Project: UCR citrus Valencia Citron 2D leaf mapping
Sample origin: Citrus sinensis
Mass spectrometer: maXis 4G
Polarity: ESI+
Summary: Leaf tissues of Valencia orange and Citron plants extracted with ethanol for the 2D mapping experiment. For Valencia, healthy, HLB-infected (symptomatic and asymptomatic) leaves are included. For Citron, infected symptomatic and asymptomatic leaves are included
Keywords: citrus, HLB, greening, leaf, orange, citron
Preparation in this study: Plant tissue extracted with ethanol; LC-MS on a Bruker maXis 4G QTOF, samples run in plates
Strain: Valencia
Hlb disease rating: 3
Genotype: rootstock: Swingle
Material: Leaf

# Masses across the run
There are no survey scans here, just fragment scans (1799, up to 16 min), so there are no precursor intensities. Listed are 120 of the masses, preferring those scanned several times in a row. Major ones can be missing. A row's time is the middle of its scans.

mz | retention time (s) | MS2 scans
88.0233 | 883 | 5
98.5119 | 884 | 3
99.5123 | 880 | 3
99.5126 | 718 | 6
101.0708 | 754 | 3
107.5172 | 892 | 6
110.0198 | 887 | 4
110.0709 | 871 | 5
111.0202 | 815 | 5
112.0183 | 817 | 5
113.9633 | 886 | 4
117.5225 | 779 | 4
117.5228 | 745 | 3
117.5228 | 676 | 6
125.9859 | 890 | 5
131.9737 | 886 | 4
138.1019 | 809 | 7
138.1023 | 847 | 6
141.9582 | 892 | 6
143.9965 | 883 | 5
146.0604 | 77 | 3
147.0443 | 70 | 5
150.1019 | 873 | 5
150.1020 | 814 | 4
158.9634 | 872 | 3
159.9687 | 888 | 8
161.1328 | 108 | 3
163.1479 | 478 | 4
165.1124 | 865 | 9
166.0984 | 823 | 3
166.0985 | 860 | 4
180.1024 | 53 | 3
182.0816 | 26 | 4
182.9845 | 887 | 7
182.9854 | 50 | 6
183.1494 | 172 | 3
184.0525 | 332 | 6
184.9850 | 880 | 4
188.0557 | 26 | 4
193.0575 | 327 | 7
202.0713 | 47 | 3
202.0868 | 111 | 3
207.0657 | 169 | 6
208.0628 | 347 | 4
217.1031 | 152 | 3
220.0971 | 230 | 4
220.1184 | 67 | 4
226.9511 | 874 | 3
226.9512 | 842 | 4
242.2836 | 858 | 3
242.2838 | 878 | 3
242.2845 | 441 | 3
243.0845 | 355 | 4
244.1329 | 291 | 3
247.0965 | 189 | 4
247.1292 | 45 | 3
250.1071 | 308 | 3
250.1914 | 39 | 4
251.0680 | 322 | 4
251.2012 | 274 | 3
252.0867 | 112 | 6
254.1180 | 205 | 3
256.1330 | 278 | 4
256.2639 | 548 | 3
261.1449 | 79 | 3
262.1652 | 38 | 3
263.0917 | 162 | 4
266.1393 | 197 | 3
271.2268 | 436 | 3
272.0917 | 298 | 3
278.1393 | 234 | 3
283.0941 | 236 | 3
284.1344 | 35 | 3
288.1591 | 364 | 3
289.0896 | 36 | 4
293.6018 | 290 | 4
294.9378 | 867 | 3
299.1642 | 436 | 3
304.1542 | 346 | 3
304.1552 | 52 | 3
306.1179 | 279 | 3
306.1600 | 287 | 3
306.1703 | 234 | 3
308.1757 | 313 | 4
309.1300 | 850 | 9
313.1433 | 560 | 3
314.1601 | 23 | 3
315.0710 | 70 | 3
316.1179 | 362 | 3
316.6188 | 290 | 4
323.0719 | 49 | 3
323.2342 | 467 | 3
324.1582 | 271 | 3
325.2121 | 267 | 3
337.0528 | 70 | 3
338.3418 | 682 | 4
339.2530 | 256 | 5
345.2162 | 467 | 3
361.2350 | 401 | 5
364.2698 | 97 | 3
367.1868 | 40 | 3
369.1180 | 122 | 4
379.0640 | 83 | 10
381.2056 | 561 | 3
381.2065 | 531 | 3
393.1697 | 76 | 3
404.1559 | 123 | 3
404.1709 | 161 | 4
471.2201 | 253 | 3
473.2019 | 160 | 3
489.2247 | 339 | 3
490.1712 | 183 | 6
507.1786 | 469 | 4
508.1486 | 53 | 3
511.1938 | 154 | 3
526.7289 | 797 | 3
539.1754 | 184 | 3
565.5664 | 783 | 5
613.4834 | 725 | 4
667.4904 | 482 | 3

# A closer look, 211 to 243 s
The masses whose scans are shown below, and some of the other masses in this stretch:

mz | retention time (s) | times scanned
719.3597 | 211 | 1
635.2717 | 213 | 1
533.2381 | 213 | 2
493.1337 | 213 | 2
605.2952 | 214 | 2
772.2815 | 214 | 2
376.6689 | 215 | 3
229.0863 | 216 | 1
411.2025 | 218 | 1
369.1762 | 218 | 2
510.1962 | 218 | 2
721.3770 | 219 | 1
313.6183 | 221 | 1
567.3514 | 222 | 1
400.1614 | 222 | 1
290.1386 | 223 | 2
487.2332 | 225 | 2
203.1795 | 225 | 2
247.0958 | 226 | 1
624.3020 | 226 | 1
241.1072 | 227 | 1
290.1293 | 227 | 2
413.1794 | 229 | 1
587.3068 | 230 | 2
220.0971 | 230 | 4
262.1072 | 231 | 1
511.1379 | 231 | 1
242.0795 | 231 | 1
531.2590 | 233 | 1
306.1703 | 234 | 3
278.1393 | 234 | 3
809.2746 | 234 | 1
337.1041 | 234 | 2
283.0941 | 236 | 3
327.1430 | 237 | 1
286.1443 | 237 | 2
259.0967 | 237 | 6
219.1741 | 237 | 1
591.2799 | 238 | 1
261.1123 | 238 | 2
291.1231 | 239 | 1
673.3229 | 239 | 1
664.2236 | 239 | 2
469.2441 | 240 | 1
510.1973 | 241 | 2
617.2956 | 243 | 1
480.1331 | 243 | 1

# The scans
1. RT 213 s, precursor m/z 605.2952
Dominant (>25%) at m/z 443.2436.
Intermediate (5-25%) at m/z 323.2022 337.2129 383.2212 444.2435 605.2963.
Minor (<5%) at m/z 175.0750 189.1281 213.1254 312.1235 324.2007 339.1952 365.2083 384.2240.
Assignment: Likely formula C32H44O11 ([M+H]+, ion C32H45O11+).
Assigned peaks: 605.2963: precursor; 443.2436: C26H35O6+; 383.2212: C24H31O4+; 365.2083: C24H29O3+; 339.1952: C22H27O3+; 323.2022: C22H27O2+; 189.1281: C13H17O+
Structure candidates for C32H44O11 [M+H]+, most likely first: CC(=O)OC1C(c2ccc(=O)oc2)C2(C)CCC3C(CCC4CC(OC5OC(CO)C(O)C(O)C5O)CCC43C)C23OC13 23%; CC(=O)OC1CC2(O)C3CCC4=CC(OC5OC(CO)C(O)C(O)C5O)CCC4(C)C3CCC2(C)C1c1ccc(=O)oc1 7%; none of these 70%

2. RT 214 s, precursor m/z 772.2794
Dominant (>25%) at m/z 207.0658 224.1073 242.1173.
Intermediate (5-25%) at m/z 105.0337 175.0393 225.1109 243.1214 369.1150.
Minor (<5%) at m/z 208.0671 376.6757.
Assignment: Ion formula probably C38H46NO16+.
Assigned peaks: 242.1173: C15H16NO2+; 224.1073: C15H14NO+; 207.0658: C11H11O4+; 175.0393: C10H7O3+; 105.0337: C7H5O+

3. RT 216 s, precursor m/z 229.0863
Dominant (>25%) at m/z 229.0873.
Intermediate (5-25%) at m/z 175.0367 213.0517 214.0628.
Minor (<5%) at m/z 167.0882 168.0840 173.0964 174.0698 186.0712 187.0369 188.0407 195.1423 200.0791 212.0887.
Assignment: Ion formula probably C14H13O3+.

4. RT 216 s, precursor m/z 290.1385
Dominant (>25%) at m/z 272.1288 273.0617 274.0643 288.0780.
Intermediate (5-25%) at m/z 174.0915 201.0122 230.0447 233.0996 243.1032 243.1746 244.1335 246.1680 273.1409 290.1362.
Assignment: Ion formula probably C16H20NO4+. Some main peaks are unassigned, so the spectrum may be mixed.

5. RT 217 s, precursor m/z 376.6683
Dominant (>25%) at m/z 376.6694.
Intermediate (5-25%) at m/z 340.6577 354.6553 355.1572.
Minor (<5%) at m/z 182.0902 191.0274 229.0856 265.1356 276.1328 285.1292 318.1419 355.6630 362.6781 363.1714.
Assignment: Likely inorganic or metal-containing ion. This scan alone may not settle the call.

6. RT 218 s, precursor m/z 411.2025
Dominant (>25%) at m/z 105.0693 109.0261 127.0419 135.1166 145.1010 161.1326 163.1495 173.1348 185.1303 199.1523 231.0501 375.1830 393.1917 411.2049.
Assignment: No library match. No confident formula. Mass differences fit H2O to 393.1917, 2 H2O to 375.1830. Fragments with one fitting formula: 163.1495 C12H19+, 161.1326 C12H17+.

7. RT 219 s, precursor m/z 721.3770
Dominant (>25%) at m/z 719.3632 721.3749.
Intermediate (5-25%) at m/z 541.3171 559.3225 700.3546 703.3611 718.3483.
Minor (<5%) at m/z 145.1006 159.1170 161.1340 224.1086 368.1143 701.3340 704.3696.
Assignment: Ion formula probably C36H58NaO13+.

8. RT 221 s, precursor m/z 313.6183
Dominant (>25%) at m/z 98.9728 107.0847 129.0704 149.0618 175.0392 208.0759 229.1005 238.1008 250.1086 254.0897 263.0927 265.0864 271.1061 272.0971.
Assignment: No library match. No confident formula.

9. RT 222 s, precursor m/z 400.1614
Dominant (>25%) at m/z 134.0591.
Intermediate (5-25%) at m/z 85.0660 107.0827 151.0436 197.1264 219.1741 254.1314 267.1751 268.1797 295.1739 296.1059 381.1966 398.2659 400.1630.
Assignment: Ion formula probably C18H26NO9+. This scan alone may not settle the call.
Assigned peaks: 400.1630: precursor; 219.1741: C15H23O+; 134.0591: C8H8NO+; 85.0660: C5H9O+

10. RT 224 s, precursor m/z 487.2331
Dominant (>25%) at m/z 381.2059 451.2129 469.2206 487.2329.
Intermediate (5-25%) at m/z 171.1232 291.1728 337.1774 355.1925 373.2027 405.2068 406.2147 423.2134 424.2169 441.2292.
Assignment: Ion formula probably C27H35O8+.
Assigned peaks: 487.2329: precursor; 469.2206: C27H33O7+ loss of H2O; 451.2129: C27H31O6+ loss of 2 H2O; 441.2292: C26H33O6+ loss of CH2O2; 423.2134: C26H31O5+ loss of CH2O2 + H2O; 405.2068: C26H29O4+; 381.2059: C24H29O4+; 373.2027: C22H29O5+; 355.1925: C22H27O4+; 337.1774: C22H25O3+; 291.1728: C21H23O+

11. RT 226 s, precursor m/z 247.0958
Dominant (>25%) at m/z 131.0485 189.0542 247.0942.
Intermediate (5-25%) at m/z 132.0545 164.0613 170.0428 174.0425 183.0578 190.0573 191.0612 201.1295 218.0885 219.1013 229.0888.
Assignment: Likely formula C14H14O4 ([M+H]+, ion C14H15O4+). This scan alone may not settle the call.
Assigned peaks: 247.0942: precursor; 219.1013: C13H15O3+ loss of CO; 189.0542: C11H9O3+ loss of C3H6O; 131.0485: C9H7O+
Structure candidates for C14H14O4 [M+H]+, most likely first: Diallyl phthalate, C=CCOC(=O)c1ccccc1C(=O)OCC=C 18%; 7-methoxy-8-(3-oxobutyl)chromen-2-one, COc1ccc2ccc(=O)oc2c1CCC(C)=O 7%; 8-methoxy-3-methylidene-4-(2-oxopropyl)-4H-chromen-2-one, C=C1C(=O)Oc2c(OC)cccc2C1CC(C)=O 3%; none of these 72%

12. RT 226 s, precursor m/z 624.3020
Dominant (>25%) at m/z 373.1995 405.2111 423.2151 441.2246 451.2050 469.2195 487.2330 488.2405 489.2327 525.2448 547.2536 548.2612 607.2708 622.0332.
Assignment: Ion formula C31H46NO12+; adduct and structure open.
Assigned peaks: 607.2708: C31H43O12+ loss of NH3; 547.2536: C29H39O10+ loss of C2H7NO2; 525.2448: C30H37O8+; 489.2327: C23H37O11+; 487.2330: C27H35O8+; 441.2246: C26H33O6+; 405.2111: C19H33O9+; 373.1995: C22H29O5+

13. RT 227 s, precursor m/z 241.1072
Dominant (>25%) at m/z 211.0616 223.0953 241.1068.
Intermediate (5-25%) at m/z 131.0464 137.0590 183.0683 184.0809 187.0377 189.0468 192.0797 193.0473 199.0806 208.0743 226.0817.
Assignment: Ion formula probably C12H17O5+.

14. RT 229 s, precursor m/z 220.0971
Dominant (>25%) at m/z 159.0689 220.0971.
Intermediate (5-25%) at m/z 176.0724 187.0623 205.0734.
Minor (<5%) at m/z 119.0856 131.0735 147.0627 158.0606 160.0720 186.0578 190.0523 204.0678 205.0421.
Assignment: Ion formula C12H14NO3+; adduct and structure open.
Assigned peaks: 220.0971: precursor; 158.0606: C10H8NO+ loss of C2H6O2; 119.0856: C9H11+

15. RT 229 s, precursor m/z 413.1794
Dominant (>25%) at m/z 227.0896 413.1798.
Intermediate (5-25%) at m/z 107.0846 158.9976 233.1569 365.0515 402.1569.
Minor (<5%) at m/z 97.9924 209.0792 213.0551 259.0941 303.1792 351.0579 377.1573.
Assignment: Ion formula C18H30NaO9+; adduct and structure open. This scan alone may not settle the call.

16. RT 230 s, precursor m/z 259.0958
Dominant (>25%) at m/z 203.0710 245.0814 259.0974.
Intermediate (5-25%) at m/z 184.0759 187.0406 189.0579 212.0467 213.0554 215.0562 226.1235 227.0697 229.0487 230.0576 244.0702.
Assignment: Ion formula C15H15O4+; adduct and structure open. This scan alone may not settle the call.
Assigned peaks: 259.0974: precursor; 245.0814: C14H13O4+ loss of CH2; 229.0487: C13H9O4+ loss of C2H6; 227.0697: C14H11O3+ loss of CH4O; 213.0554: C13H9O3+ loss of C2H6O; 203.0710: C12H11O3+ loss of C3H4O; 187.0406: C11H7O3+ loss of C4H8O

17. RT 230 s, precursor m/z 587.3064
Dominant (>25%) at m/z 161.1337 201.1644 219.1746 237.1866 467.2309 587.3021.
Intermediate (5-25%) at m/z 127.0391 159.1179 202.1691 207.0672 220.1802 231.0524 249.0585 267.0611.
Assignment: Ion formula probably C29H47O12+.
Assigned peaks: 587.3021: precursor; 467.2309: C24H35O9+; 249.0585: C9H13O8+; 237.1866: C15H25O2+; 219.1746: C15H23O+; 207.0672: C11H11O4+; 201.1644: C15H21+; 161.1337: C12H17+; 159.1179: C12H15+; 127.0391: C6H7O3+

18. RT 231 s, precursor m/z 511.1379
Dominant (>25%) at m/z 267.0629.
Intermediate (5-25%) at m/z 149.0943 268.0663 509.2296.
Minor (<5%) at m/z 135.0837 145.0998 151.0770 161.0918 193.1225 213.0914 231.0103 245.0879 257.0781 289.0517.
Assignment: Ion formula probably C28H24NaO8+. This ion alone may not settle the call.
Assigned peaks: 267.0629: C14H12NaO4+; 149.0943: C8H14NaO+

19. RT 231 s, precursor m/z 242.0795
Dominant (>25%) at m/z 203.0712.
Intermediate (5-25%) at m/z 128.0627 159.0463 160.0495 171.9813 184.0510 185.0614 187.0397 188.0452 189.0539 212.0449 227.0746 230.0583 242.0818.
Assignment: Ion formula probably C12H13NNaO3+. This scan alone may not settle the call.
Assigned peaks: 242.0818: precursor; 203.0712: C12H11O3+ loss of H2NNa; 187.0397: C11H7O3+; 185.0614: C12H9O2+

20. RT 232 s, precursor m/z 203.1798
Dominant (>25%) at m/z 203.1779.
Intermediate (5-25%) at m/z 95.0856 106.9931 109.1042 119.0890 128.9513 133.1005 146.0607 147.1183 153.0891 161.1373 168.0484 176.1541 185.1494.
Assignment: Ion formula C15H23+; adduct and structure open.

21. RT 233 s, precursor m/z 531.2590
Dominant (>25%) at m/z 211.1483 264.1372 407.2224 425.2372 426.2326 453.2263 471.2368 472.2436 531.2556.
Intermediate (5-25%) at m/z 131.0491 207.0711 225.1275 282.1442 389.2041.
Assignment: Ion formula probably C29H39O9+.
Assigned peaks: 531.2556: precursor; 471.2368: C27H35O7+ loss of C2H4O2; 453.2263: C27H33O6+ loss of C2H6O3; 407.2224: C26H31O4+; 225.1275: C16H17O+; 211.1483: C16H19+; 131.0491: C9H7O+

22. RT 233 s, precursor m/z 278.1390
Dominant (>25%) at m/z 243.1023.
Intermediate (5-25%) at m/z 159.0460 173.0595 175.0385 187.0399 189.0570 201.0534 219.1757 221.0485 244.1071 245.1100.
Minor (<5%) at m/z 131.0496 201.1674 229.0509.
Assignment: Likely formula C15H16O4 ([M+NH4]+, ion C15H20NO4+). Likely class: Coumarins and derivatives.
Assigned peaks: 243.1023: C15H15O3+ loss of H2O + NH3; 201.0534: C12H9O3+; 175.0385: C10H7O3+; 173.0595: C11H9O2+; 131.0496: C9H7O+

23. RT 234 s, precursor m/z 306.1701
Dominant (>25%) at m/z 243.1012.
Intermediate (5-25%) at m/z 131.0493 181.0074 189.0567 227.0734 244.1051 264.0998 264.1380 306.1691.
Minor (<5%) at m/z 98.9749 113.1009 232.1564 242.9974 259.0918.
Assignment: Ion formula probably C17H24NO4+.
Assigned peaks: 306.1691: precursor; 243.1012: C15H15O3+; 131.0493: C9H7O+

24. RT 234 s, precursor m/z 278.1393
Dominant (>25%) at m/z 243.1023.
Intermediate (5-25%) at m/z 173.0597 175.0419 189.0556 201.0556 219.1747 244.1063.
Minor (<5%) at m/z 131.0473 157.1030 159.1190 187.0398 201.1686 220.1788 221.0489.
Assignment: Likely formula C15H16O4 ([M+NH4]+, ion C15H20NO4+). Likely class: Coumarins and derivatives.
Assigned peaks: 243.1023: C15H15O3+ loss of H2O + NH3; 201.0556: C12H9O3+; 189.0556: C11H9O3+ loss of C4H11NO; 173.0597: C11H9O2+

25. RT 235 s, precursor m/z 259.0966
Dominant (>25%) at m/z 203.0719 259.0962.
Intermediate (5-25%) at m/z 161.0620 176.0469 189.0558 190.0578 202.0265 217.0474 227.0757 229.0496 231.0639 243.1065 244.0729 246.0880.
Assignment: Ion formula C15H15O4+; adduct and structure open.
Assigned peaks: 259.0962: precursor; 231.0639: C13H11O4+ loss of C2H4; 229.0496: C13H9O4+ loss of C2H6; 203.0719: C12H11O3+ loss of C3H4O; 189.0558: C11H9O3+ loss of C4H6O

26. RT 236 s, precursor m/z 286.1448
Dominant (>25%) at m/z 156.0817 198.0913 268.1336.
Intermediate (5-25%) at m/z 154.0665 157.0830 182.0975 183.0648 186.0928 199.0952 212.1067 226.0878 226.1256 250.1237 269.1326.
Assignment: Likely formula C17H19NO3 ([M+H]+, ion C17H20NO3+).
Assigned peaks: 268.1336: C17H18NO2+ loss of H2O; 250.1237: C17H16NO+ loss of 2 H2O; 226.0878: C14H12NO2+ loss of C3H8O; 212.1067: C14H14NO+ loss of C3H6O2; 198.0913: C13H12NO+ loss of C4H8O2; 186.0928: C12H12NO+; 182.0975: C13H12N+; 156.0817: C11H10N+; 154.0665: C11H8N+

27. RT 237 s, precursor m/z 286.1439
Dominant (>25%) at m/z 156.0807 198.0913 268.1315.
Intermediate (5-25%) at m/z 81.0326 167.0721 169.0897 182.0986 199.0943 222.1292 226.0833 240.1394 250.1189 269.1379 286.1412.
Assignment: Likely formula C17H19NO3 ([M+H]+, ion C17H20NO3+).
Assigned peaks: 286.1412: precursor; 268.1315: C17H18NO2+ loss of H2O; 240.1394: C16H18NO+ loss of CH2O2; 222.1292: C16H16N+ loss of CH2O2 + H2O; 198.0913: C13H12NO+ loss of C4H8O2; 156.0807: C11H10N+; 81.0326: C5H5O+

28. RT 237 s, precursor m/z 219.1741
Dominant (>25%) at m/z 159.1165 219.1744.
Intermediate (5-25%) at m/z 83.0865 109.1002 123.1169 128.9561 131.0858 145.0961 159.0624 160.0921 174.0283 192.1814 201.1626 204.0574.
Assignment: Ion formula C15H23O+; adduct and structure open.

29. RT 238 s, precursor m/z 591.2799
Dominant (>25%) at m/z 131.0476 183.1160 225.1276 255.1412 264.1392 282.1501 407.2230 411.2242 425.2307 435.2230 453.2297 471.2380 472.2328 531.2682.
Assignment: Ion formula probably C31H43O11+.
Assigned peaks: 471.2380: C27H35O7+; 435.2230: C20H35O10+; 425.2307: C26H33O5+; 411.2242: C18H35O10+; 407.2230: C26H31O4+; 225.1276: C16H17O+; 183.1160: C14H15+
Structure candidates for C31H42O11 [M+H]+, most likely first: COC(=O)CC(OC(C)=O)C1(C)C(C(C)(C)O)CC(OC(C)=O)C2(C)C1CCC1(C)C(c3ccoc3)OC(=O)C3OC312 11%; none of these 89%

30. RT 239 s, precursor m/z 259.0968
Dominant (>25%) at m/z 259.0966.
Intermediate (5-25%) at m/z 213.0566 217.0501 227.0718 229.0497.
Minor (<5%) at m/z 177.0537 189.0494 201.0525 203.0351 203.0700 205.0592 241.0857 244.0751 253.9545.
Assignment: Ion formula C15H15O4+; adduct and structure open.
Assigned peaks: 259.0966: precursor; 241.0857: C15H13O3+ loss of H2O; 229.0497: C13H9O4+ loss of C2H6; 227.0718: C14H11O3+ loss of CH4O; 217.0501: C12H9O4+ loss of C3H6; 213.0566: C13H9O3+ loss of C2H6O; 203.0700: C12H11O3+ loss of C3H4O; 203.0351: C11H7O4+ loss of C4H8; 177.0537: C10H9O3+ loss of C5H6O
Structure candidates for C15H14O4 [M+H]+, most likely first: 3-methoxy-8,8-dimethylpyrano[2,3-f]chromen-2-one, COc1cc2ccc3c(c2oc1=O)C=CC(C)(C)O3 4%; Alloxanthoxyletin, COc1cc2oc(=O)ccc2c2c1C=CC(C)(C)O2 4%; 5-Methoxyseselin, COc1cc2c(c3oc(=O)ccc13)C=CC(C)(C)O2 3%; none of these 89%

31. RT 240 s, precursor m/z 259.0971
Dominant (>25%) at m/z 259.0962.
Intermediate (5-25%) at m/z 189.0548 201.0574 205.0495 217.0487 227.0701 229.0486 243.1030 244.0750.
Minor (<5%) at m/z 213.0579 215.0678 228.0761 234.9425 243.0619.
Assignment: Ion formula C15H15O4+; adduct and structure open.
Assigned peaks: 259.0962: precursor; 229.0486: C13H9O4+ loss of C2H6; 227.0701: C14H11O3+ loss of CH4O; 217.0487: C12H9O4+ loss of C3H6; 205.0495: C11H9O4+ loss of C4H6; 189.0548: C11H9O3+ loss of C4H6O

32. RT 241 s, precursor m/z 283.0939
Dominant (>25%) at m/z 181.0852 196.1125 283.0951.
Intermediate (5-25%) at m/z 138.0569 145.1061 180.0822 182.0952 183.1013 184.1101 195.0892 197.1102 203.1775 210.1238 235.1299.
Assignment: Comes out with scan 22, and the two masses fit one molecule, C15H16O4, as [M+NH4]+ there and [M+Na]+ here. The ion is then C15H16NaO4+.

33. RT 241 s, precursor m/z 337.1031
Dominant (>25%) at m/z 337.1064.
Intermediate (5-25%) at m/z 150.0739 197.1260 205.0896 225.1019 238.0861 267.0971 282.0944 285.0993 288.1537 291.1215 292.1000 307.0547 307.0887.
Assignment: Ion formula probably C18H18NaO5+. This scan alone may not settle the call.

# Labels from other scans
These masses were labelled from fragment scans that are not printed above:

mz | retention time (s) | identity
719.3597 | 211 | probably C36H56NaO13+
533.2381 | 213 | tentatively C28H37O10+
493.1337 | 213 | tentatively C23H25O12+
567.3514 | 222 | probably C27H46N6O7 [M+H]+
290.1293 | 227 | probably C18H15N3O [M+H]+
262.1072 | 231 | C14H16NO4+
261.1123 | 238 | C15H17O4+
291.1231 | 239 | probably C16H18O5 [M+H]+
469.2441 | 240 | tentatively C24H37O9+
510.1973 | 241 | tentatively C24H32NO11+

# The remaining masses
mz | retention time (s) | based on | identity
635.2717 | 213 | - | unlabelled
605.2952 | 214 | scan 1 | probably C32H44O11 [M+H]+
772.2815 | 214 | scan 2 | tentatively C38H46NO16+
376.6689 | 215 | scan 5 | probably an inorganic or metal-containing ion
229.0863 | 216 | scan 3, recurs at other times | tentatively C14H13O3+ (perhaps background, or a peak's tail)
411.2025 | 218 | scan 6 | unlabelled
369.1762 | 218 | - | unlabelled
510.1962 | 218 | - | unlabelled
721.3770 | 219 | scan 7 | tentatively C36H58NaO13+
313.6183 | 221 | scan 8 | unlabelled
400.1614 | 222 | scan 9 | tentatively C18H26NO9+
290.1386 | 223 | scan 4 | tentatively C16H20NO4+ (the spectrum may be mixed)
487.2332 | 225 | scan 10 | tentatively C27H35O8+
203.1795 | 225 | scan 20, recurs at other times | probably C15H23+ (perhaps background, or a peak's tail)
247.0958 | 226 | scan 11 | probably C14H14O4 [M+H]+
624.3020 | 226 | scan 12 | C31H46NO12+
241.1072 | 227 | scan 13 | tentatively C12H17O5+
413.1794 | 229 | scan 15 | probably C18H30NaO9+
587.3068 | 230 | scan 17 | tentatively C29H47O12+
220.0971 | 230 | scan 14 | C12H14NO3+
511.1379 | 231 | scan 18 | tentatively C28H24NaO8+
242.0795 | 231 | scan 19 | tentatively C12H13NNaO3+
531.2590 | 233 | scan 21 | tentatively C29H39O9+
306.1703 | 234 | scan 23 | tentatively C17H24NO4+
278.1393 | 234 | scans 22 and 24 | probably C15H16O4 [M+NH4]+
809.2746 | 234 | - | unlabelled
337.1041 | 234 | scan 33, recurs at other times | tentatively C18H18NaO5+ (perhaps background, or a peak's tail)
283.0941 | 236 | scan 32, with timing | probably [M+Na]+ of the molecule that gives 278.1393 (C15H16O4)
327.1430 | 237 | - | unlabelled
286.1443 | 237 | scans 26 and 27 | probably C17H19NO3 [M+H]+
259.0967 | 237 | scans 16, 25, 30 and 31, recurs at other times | probably C15H15O4+ (perhaps background, or a peak's tail)
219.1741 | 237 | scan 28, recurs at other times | probably C15H23O+ (perhaps background, or a peak's tail)
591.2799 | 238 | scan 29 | tentatively C31H43O11+
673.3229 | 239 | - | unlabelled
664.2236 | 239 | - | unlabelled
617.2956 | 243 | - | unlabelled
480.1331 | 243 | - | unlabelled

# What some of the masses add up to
- At 234 s, 2 masses probably come from one molecule, C15H16O4: 278.1393 [M+NH4]+ and 283.0941 [M+Na]+.